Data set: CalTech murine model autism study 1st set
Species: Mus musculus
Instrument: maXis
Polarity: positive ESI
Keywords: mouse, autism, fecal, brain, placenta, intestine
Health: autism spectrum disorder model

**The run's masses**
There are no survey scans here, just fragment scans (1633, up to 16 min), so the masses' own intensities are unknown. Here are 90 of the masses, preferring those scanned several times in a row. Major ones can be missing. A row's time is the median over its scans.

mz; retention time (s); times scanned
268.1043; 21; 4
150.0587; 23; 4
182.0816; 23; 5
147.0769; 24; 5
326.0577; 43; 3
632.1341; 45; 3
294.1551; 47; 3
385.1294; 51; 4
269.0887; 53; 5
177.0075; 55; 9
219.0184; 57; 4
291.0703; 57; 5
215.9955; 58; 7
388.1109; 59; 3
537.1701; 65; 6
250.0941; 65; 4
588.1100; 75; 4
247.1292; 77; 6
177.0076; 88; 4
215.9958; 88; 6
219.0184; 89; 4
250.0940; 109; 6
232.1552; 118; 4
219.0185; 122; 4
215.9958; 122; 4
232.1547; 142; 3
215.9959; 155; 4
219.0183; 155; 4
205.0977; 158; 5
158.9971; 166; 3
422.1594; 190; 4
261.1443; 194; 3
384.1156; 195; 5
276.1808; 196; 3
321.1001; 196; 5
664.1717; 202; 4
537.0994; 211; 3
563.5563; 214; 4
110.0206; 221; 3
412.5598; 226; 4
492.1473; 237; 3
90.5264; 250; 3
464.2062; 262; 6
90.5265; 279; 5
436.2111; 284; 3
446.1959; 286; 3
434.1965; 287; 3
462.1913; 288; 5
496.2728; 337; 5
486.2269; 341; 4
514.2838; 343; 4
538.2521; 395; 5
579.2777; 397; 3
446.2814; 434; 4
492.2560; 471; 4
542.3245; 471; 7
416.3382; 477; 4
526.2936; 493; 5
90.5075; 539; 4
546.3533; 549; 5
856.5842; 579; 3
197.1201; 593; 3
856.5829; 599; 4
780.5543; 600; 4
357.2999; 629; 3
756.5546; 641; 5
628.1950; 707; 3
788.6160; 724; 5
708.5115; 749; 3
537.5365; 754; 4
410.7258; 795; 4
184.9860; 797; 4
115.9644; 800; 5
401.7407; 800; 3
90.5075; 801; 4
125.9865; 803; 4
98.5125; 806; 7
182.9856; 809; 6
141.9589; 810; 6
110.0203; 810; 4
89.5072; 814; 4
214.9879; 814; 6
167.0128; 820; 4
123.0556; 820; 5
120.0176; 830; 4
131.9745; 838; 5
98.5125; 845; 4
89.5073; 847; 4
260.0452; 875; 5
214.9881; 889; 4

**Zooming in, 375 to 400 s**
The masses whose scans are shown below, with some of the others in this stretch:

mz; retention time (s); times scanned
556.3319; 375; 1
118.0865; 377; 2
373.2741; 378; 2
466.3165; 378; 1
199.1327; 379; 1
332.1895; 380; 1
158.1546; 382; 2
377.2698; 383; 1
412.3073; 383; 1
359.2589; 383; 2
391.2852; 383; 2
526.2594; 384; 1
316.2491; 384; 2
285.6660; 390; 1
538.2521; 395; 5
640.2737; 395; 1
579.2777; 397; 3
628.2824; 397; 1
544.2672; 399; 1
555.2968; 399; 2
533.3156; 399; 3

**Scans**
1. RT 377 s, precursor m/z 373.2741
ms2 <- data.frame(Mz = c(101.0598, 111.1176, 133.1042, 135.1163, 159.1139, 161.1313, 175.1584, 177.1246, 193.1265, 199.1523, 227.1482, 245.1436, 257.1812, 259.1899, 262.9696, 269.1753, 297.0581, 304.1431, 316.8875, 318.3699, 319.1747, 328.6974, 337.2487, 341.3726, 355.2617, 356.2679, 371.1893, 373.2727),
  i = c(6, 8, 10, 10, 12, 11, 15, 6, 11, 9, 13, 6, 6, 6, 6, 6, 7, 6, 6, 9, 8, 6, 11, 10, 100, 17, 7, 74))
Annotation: Ion formula C24H37O3+; adduct and structure open. Confidence 0.98.
Annotated peaks: 101.0598 C5H9O2+ | 111.1176 C8H15+ | 135.1163 C10H15+ | 161.1313 C12H17+ | 355.2617 C24H35O2+ (loss of H2O) | 373.2727 precursor

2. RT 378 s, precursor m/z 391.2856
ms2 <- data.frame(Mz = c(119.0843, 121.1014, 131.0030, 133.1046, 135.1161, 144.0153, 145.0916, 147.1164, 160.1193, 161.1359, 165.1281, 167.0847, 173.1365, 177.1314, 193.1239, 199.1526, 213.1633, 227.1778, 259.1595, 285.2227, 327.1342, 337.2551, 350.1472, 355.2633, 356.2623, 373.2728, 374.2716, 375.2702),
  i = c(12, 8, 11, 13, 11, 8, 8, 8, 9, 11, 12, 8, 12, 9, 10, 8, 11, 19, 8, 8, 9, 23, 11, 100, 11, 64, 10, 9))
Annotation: Ion C24H39O4+, likely [M+H]+ of C24H38O4; structure open. Confidence 0.77. Likely class: Steroids and steroid derivatives.
Annotated peaks: 119.0843 C9H11+ | 121.1014 C9H13+ | 135.1161 C10H15+ | 147.1164 C11H15+ | 167.0847 C13H11+ | 213.1633 C16H21+ (loss of C8H18O4) | 227.1778 C17H23+ (loss of C7H16O4) | 355.2633 C24H35O2+ (loss of 2 H2O) | 373.2728 C24H37O3+ (loss of H2O)

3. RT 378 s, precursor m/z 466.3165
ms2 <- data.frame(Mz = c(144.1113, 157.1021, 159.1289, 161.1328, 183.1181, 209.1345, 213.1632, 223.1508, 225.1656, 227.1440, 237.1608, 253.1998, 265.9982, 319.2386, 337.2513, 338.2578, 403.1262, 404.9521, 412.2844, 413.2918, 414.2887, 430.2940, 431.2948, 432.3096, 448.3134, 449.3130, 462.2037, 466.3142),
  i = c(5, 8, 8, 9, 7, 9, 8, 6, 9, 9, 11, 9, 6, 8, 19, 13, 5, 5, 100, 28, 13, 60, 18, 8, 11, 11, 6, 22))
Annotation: C26H43NO6, [M+H]+: glycocholic acid or an isomer (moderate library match). CC(CCC(=O)NCC(=O)O)C1CCC2C3C(O)CC4CC(O)CCC4(C)C3CC(O)C12C Ambiguous: glycohyocholic acid (CC(CCC(=O)NCC(=O)O)C1CCC2C3C(O)C(O)C4CC(O)CCC4(C)C3CCC12C) fits too.
Annotated peaks: 213.1632 C16H21+ | 319.2386 C24H31+ | 337.2513 C24H33O+ | 338.2578 C24H34O+• | 412.2844 C26H38NO3+ (loss of 3 H2O) | 413.2918 C26H39NO3+• | 430.2940 C26H40NO4+ (loss of 2 H2O) | 449.3130 C26H43NO5+• | 466.3142 precursor

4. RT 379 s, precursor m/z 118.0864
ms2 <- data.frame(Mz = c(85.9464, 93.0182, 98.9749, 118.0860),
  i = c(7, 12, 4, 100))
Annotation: Ion formula C5H12NO2+; adduct and structure open.

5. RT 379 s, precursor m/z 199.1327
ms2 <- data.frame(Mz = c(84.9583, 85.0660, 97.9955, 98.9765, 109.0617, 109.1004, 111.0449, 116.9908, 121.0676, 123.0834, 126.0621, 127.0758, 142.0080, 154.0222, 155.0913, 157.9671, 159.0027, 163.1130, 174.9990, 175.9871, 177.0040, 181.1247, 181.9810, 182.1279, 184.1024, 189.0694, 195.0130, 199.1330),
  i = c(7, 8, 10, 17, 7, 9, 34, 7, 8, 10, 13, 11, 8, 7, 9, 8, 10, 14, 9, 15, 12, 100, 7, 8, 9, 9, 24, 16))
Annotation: Best ion formula, uncertain: C11H19O3+.

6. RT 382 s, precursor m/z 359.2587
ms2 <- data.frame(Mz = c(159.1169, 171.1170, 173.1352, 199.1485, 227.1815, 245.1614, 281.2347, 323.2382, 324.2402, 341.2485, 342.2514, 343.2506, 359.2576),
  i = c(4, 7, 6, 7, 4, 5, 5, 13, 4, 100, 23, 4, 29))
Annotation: Ion C23H35O3+, likely [M+H]+ of C23H34O3; structure open. Confidence 0.77.
Annotated peaks: 159.1169 C12H15+ | 171.1170 C13H15+ (loss of C10H20O3) | 199.1485 C15H19+ (loss of C8H16O3) | 323.2382 C23H31O+ (loss of 2 H2O) | 341.2485 C23H33O2+ (loss of H2O) | 359.2576 precursor

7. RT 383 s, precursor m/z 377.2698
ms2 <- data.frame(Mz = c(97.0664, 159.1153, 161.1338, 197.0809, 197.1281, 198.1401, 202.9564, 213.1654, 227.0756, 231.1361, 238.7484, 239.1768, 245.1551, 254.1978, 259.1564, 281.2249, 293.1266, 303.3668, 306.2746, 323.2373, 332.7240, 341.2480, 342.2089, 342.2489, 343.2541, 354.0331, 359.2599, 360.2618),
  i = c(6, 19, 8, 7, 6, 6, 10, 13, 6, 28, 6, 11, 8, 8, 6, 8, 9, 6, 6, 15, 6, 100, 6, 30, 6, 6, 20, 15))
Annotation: Ion formula C23H37O4+; adduct and structure open. Confidence 0.97.
Annotated peaks: 159.1153 C12H15+ | 197.0809 C10H13O4+ (loss of C13H24) | 231.1361 C15H19O2+ (loss of C8H18O2) | 281.2249 C21H29+ | 323.2373 C23H31O+ (loss of 3 H2O) | 341.2480 C23H33O2+ (loss of 2 H2O)

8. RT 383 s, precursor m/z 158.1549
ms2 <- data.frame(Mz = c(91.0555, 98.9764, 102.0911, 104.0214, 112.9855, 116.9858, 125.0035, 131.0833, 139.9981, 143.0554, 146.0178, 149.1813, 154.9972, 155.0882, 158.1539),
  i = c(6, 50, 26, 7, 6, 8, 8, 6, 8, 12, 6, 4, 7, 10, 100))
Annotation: Best ion formula, uncertain: C9H20NO+. This scan alone may not settle the call.

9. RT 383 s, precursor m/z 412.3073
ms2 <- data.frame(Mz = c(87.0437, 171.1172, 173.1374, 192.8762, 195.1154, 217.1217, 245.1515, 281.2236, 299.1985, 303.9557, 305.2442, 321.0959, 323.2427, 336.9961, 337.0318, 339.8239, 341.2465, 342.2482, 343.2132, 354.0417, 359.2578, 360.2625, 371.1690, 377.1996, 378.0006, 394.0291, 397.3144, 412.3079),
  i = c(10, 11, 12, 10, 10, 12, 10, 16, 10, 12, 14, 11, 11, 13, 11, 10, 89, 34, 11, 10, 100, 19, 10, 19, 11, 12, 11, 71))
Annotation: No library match. No formula scored well. Small ions: 171.1172 C13H15+, 87.0437 C4H7O2+.

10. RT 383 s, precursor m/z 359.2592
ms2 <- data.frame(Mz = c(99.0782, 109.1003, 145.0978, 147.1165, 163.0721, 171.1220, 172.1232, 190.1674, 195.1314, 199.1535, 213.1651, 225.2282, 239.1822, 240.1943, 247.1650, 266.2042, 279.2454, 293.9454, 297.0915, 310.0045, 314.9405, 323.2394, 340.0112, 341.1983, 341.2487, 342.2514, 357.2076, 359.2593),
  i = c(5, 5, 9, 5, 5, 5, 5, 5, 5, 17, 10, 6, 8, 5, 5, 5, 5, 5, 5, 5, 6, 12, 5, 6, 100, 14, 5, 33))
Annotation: Best ion formula, uncertain: C23H35O3+. Confidence 0.55.
Annotated peaks: 109.1003 C8H13+ | 147.1165 C11H15+ | 341.2487 C23H33O2+ (loss of H2O) | 359.2593 precursor

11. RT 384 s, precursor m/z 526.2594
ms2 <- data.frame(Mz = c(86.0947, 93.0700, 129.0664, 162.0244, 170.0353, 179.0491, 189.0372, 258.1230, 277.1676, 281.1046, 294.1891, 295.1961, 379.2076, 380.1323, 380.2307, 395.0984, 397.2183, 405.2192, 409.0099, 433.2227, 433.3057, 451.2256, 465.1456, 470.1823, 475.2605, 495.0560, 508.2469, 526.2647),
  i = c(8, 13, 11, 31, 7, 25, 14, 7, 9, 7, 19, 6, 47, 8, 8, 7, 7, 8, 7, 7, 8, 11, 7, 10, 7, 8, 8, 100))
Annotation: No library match. No formula scored well. Mass differences fit H2O to 508.2469, C2H5NO2 to 451.2256, C5H7NO3 to 397.2183. Small ions: 93.0700 C7H9+.

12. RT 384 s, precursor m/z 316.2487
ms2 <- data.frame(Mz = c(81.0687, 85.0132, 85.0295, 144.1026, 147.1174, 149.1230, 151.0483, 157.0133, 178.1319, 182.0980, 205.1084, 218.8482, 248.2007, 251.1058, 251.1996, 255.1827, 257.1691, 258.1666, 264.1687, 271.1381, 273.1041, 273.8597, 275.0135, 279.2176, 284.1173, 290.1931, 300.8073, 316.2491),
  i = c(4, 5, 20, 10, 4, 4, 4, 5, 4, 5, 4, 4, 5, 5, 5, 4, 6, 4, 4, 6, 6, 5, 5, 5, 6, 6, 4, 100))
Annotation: Best ion formula, uncertain: C17H34NO4+.

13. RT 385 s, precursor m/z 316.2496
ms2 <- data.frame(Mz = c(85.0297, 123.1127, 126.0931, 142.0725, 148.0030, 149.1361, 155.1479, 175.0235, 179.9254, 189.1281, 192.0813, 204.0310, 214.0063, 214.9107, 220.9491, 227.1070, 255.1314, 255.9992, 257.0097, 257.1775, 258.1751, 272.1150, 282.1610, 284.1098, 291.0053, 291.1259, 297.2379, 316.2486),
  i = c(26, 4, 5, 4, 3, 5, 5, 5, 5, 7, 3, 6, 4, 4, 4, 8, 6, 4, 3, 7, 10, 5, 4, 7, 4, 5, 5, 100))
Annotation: Best ion formula, uncertain: C17H34NO4+. This scan alone may not settle the call.

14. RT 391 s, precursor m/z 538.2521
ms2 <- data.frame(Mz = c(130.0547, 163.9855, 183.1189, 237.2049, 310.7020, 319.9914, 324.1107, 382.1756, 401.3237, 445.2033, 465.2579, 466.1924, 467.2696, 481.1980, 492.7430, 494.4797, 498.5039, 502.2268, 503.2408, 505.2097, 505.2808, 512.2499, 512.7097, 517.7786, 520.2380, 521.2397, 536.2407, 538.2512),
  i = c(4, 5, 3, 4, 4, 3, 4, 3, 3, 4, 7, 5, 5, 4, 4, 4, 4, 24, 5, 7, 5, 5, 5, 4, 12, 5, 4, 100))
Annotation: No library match. No formula scored well. Mass differences fit H2O to 520.2380.

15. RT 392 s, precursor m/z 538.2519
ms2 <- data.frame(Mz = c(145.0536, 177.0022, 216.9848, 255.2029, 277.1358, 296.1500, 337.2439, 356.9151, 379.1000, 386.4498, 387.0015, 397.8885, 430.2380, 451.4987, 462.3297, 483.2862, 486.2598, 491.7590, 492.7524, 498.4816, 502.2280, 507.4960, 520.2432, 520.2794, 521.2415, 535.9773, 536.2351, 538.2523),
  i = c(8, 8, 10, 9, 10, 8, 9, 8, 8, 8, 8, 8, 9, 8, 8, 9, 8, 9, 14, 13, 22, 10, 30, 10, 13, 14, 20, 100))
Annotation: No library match. Candidate ion formulas, none certain: C27H35F3N3O5+ 0.12. Mass differences fit 2 H2O to 502.2280.

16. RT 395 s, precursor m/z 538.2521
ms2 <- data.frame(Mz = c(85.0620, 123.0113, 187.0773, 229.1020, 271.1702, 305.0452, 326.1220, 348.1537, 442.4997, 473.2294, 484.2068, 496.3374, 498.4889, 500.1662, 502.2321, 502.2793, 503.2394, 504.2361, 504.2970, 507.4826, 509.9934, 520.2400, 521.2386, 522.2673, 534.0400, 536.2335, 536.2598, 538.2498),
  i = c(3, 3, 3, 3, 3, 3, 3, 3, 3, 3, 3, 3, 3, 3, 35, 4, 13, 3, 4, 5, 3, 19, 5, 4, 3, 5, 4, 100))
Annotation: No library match. Candidate ion formulas, none certain: C27H35F3N3O5+ 0.11. Mass differences fit H2O to 520.2400, 2 H2O to 502.2321.

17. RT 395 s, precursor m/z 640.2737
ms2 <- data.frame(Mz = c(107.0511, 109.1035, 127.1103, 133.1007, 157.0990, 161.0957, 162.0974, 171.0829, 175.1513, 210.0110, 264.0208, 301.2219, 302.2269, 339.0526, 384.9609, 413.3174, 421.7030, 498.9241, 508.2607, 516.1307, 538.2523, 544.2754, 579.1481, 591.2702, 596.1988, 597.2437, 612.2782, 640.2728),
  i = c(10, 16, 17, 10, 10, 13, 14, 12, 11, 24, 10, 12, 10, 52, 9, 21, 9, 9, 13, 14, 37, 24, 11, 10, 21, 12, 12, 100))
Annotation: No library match. No formula scored well. Mass differences fit CO to 612.2782. Small ions: 133.1007 C10H13+.

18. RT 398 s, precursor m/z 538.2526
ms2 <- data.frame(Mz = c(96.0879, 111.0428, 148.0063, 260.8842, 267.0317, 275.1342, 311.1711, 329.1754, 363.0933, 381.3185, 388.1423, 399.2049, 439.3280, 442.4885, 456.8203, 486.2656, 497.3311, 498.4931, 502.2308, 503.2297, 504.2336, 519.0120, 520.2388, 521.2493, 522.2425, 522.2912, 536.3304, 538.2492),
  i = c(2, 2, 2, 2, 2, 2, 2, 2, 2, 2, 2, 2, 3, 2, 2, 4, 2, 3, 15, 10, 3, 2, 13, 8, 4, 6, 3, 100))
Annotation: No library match. Candidate ion formulas, none certain: C30H34F2N3O4+ 0.11; C27H35F3N3O5+ 0.08. Mass differences fit H2O to 520.2388, 2 H2O to 502.2308.

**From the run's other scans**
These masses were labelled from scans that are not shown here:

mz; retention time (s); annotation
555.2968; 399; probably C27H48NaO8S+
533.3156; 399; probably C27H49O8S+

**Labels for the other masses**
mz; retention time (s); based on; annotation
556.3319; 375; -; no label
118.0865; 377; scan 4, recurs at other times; probably C5H12NO2+ (perhaps background, or a peak's tail)
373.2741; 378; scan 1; C24H37O3+
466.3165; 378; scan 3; tentatively glycocholic acid or an isomer, C26H43NO6 [M+H]+
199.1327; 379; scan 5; tentatively C11H19O3+
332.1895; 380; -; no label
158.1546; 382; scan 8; tentatively C9H20NO+
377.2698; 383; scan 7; C23H37O4+
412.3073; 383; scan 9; no label
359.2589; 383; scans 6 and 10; probably C23H34O3 [M+H]+
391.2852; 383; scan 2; probably C24H38O4 [M+H]+
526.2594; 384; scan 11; no label
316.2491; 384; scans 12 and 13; tentatively C17H34NO4+
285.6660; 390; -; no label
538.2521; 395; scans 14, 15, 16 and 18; no label
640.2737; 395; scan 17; no label
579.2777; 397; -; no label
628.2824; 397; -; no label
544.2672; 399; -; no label